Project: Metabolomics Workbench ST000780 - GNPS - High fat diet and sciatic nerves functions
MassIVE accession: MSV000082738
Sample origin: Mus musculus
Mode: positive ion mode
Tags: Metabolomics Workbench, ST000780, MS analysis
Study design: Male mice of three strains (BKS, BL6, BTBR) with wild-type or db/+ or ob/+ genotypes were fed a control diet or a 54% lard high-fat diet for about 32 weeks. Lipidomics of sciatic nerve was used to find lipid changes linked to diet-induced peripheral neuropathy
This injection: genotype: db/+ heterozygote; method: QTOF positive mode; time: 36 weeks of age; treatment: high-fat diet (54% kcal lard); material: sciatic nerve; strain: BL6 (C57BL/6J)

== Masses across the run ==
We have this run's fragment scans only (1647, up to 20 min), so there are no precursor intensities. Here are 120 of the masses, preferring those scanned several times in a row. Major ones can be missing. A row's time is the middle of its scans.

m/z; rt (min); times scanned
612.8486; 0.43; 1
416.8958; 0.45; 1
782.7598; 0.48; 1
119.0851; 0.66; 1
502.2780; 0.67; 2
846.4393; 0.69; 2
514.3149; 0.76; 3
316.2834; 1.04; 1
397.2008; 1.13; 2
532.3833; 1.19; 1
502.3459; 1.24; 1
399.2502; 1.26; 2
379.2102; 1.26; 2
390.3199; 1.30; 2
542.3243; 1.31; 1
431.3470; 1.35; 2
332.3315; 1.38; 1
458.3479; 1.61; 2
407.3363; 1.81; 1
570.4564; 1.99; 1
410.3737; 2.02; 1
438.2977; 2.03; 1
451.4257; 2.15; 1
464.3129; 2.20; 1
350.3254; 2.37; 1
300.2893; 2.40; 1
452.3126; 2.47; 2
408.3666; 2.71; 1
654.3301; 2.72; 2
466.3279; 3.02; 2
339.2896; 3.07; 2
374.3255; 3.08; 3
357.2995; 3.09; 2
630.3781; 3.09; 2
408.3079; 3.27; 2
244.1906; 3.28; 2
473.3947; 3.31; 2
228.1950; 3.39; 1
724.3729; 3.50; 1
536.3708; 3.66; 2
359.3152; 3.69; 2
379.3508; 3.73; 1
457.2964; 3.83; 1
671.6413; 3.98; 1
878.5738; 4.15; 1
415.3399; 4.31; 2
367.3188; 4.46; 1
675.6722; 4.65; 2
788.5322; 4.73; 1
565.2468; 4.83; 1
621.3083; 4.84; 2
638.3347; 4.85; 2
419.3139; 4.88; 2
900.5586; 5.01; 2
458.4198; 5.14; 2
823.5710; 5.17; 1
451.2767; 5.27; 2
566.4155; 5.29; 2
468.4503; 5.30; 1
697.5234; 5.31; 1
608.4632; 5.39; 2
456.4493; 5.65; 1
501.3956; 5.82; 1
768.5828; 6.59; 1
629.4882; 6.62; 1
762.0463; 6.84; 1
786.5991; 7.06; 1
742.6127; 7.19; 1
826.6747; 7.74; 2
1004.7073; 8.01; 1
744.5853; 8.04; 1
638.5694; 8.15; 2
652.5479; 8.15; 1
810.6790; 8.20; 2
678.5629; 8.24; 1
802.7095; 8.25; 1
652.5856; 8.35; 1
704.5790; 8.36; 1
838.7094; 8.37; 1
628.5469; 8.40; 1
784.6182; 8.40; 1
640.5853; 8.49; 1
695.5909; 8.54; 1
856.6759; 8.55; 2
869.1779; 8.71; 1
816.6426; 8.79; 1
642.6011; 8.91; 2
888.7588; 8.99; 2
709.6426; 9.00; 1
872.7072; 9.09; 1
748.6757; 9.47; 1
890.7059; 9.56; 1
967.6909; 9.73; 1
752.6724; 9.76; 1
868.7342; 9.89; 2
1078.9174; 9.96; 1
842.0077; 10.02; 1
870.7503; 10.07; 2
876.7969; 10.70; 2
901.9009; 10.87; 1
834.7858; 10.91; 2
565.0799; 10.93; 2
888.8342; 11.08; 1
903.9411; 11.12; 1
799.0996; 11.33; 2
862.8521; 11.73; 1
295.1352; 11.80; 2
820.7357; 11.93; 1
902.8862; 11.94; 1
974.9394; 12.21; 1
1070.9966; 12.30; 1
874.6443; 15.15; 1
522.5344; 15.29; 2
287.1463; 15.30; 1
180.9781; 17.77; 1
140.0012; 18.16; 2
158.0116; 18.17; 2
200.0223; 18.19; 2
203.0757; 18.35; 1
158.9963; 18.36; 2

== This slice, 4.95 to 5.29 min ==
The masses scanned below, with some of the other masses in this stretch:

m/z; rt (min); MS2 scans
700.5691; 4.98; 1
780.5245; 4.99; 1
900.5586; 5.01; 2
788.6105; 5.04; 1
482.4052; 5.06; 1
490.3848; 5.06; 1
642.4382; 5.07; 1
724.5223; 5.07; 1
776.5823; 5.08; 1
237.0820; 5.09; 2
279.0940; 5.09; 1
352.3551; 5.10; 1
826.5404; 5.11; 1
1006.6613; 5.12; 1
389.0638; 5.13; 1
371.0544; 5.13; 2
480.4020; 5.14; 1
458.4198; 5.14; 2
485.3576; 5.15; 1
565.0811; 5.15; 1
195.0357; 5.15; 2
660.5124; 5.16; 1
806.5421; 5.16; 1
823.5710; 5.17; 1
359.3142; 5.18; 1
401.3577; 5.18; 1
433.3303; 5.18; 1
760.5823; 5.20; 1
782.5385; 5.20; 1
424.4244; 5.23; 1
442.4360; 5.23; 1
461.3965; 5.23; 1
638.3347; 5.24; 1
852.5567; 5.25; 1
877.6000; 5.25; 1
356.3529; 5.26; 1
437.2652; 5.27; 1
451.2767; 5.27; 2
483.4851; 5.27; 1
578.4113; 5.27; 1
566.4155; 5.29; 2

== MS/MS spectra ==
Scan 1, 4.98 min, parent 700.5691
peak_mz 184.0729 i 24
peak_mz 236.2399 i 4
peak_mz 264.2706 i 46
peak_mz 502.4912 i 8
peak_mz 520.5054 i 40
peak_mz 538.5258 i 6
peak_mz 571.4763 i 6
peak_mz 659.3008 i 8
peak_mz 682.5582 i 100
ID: The fragments point to hexosylceramide: HexCer 18:1;O2/16:0, C40H77NO8, [M+H]+. Double-bond positions are not determined.
Assigned peaks: m/z 264.2706 C18H34N+; m/z 571.4763 C37H63O4+; m/z 682.5582 C40H76NO7+

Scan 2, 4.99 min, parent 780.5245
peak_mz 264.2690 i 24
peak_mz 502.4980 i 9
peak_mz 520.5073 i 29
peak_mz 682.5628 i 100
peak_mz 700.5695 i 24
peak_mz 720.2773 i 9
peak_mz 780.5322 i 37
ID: Ion C40H78NO11S+, likely [M+H]+ of C40H77NO11S; structure open. Estimated probability 0.97. Class: Sphingolipids.
Assigned peaks: m/z 264.2690 C18H34N+; m/z 502.4980 C34H64NO+; m/z 520.5073 C34H66NO2+; m/z 682.5628 C40H76NO7+; m/z 700.5695 C40H78NO8+; m/z 780.5322 C40H78NO11S+ precursor

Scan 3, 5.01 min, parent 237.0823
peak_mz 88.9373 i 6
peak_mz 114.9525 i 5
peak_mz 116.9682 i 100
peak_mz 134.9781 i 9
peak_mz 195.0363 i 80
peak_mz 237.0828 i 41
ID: Likely inorganic or metal-containing ion. Estimated probability 0.93.

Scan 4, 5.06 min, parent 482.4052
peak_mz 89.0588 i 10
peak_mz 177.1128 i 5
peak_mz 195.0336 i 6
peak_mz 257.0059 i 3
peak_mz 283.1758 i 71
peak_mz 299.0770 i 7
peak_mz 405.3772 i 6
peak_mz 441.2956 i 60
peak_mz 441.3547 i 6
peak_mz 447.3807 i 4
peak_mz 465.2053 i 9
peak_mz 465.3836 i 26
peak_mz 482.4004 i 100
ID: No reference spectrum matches. No confident formula. Mass differences fit NH3 to 465.3836. Fragments with one fitting formula: 89.0588 C4H9O2+.

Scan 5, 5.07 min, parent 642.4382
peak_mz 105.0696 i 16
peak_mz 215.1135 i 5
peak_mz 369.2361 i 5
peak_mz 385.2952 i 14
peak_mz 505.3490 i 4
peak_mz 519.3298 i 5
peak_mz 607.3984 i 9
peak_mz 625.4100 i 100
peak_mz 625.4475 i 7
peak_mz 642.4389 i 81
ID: Ion formula probably C38H60NO7+. Estimated probability 0.51.
Chance of each structure for C38H56O7 [M+NH4]+: 10% CCCCCCCCCCCCCCCC(=O)OCC(O)C1OC(c2ccc(C)cc2)OC2COC(c3ccc(C)cc3)OC21 (in silico); 90% something else
Assigned peaks: m/z 105.0696 C8H9+; m/z 385.2952 C22H41O5+; m/z 519.3298 C30H47O7+; m/z 607.3984 C38H55O6+; m/z 625.4100 C38H57O7+; m/z 642.4389 C38H60NO7+ precursor

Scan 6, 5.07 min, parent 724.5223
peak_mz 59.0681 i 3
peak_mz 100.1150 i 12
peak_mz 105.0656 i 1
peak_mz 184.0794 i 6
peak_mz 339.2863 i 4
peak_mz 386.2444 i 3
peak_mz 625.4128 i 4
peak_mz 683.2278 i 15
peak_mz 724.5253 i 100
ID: Ion formula probably C41H75NO7P+.

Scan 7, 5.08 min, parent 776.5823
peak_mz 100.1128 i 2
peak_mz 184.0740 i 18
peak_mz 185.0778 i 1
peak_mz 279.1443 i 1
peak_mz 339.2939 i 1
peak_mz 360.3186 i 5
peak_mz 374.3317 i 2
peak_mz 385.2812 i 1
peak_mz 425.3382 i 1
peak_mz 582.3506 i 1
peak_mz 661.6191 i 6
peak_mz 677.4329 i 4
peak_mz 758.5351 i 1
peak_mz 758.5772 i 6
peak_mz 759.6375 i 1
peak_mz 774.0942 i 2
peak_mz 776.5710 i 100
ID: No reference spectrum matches. No confident formula. Mass differences fit H2O to 758.5772. Fragments with one fitting formula: 100.1128 C6H14N+.

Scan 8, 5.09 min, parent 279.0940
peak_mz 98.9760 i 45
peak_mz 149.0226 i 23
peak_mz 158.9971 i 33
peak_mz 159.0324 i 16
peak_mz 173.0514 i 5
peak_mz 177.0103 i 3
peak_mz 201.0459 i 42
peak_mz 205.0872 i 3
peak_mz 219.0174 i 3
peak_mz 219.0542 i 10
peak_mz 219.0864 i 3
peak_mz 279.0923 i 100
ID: Ion formula C18H16OP+; adduct and structure open.

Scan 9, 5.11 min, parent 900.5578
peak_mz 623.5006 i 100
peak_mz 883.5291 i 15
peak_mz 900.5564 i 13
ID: Ion C47H83NO13P+, likely [M+NH4]+ of C47H79O13P; structure open. Estimated probability 0.90. Class: Glycerophospholipids.
Assigned peaks: m/z 883.5291 C47H80O13P+; m/z 900.5564 C47H83NO13P+ precursor

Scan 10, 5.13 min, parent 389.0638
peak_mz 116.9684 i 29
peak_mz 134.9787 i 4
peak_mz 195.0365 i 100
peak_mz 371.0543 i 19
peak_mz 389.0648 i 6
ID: Possibly a dimer of the ion at 195.0365. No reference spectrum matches. No confident formula. Mass differences fit H2O to 371.0543.

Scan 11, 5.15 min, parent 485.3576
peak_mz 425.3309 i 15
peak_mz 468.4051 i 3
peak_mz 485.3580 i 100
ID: Ion formula probably C29H50NaO4+. Another ion of the same compound would help confirm this.

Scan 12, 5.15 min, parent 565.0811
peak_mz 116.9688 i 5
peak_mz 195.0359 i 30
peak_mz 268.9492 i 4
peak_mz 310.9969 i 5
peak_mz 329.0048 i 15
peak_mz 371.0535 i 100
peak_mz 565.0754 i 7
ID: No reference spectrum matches. Tentative formulas, best first: C16H27N2O16P2+ 0.22.

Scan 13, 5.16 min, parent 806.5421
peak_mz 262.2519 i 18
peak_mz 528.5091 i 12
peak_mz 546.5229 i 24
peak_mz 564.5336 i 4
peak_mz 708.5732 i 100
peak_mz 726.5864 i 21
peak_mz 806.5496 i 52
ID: Ion formula C42H80NO11S+; adduct and structure open.

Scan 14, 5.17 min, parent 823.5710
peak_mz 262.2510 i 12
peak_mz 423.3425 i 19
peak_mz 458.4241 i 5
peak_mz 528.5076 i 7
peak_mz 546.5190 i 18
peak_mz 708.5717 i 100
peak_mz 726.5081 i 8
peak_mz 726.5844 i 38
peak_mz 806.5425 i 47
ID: A weak lead: SHexCer 36:2;O2, C42H79NO11S, [M+NH4]+. Estimated probability 0.61.
Assigned peaks: m/z 458.4241 C27H56NO4+; m/z 726.5844 C42H80NO8+; m/z 806.5425 C42H80NO11S+

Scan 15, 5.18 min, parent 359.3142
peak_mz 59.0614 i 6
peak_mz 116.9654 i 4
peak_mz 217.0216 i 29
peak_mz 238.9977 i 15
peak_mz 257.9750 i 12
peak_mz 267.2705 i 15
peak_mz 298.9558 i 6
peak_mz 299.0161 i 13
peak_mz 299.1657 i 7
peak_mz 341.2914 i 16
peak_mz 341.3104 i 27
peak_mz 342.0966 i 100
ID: Ion formula C21H43O4+; adduct and structure open. This scan alone may not settle the call. Some main peaks are unassigned, so the spectrum may be mixed.

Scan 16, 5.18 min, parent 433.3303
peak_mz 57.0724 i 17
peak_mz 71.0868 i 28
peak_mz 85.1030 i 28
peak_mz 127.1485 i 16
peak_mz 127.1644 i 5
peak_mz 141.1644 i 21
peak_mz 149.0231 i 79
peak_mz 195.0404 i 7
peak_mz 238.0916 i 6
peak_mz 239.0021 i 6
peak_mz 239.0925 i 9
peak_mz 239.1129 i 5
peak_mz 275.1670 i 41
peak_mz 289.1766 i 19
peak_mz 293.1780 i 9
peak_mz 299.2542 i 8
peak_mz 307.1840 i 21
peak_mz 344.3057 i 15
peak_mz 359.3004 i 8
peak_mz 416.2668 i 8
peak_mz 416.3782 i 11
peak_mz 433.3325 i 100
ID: Ion formula C27H45O4+; adduct and structure open. This scan alone may not settle the call.

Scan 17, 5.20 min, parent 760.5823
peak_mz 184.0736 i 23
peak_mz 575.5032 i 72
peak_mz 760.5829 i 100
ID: Probably PC 34:1, C42H82NO8P, as [M+H]+. Estimated probability 0.82.
Assigned peaks: m/z 184.0736 C5H15NO4P+; m/z 575.5032 C37H67O4+; m/z 760.5829 C42H83NO8P+ precursor

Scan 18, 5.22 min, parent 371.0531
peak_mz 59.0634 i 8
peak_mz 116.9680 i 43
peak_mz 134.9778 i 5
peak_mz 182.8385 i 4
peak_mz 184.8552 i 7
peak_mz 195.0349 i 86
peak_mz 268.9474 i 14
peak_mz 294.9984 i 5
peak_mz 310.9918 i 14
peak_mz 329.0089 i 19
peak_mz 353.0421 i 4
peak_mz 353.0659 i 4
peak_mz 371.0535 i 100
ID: Likely metal adduct ion. Estimated probability 0.78.

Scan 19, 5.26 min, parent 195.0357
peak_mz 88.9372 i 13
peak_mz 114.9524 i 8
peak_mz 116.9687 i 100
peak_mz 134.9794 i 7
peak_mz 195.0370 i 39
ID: Likely inorganic or metal-containing ion. Estimated probability 0.80.

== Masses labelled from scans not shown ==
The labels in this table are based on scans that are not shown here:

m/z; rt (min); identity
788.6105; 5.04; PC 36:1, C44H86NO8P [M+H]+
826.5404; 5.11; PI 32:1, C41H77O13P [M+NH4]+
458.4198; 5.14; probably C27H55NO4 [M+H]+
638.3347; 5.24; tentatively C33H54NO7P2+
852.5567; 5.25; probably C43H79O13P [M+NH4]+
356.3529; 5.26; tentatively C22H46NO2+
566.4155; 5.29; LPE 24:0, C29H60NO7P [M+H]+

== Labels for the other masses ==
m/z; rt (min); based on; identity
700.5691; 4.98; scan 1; HexCer 18:1;O2/16:0, C40H77NO8 [M+H]+
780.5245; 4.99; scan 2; probably C40H77NO11S [M+H]+
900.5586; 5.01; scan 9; probably C47H79O13P [M+NH4]+
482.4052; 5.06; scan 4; not assigned
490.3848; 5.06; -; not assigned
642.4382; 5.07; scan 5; tentatively C38H60NO7+
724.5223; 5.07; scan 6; tentatively C41H75NO7P+
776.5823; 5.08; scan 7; not assigned
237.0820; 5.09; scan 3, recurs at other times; probably an inorganic or metal-containing ion (perhaps background, or a peak's tail)
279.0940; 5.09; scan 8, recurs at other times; probably C18H16OP+ (perhaps background, or a peak's tail)
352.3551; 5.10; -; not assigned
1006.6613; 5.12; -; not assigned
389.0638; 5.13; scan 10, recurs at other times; not assigned (perhaps background, or a peak's tail)
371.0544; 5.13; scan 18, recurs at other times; probably a metal adduct ion (perhaps background, or a peak's tail)
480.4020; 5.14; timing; probably [M+Na]+ of the molecule that gives 458.4198 (C27H55NO4)
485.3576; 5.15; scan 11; tentatively C29H50NaO4+
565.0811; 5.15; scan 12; not assigned
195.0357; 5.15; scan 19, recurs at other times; probably an inorganic or metal-containing ion (perhaps background, or a peak's tail)
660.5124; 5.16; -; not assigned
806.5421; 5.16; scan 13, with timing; probably [M+H]+ of the molecule that gives 823.5710 (tentatively SHexCer 36:2;O2)
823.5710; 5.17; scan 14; tentatively SHexCer 36:2;O2, C42H79NO11S [M+NH4]+
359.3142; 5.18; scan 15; probably C21H43O4+ (the spectrum may be mixed)
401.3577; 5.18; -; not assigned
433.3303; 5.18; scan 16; probably C27H45O4+
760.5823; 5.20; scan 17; likely PC 34:1, C42H82NO8P [M+H]+
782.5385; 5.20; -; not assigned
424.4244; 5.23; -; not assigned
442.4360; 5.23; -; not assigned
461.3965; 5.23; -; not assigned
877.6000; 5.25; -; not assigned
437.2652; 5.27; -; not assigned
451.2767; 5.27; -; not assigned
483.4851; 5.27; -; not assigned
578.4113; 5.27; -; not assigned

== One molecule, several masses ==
- At 5.14 min, 2 masses probably come from one molecule, C27H55NO4: 458.4198 [M+H]+ and 480.4020 [M+Na]+.
- At 5.17 min, 2 masses probably come from one molecule, tentatively SHexCer 36:2;O2 (C42H79NO11S): 823.5710 [M+NH4]+ and 806.5421 [M+H]+.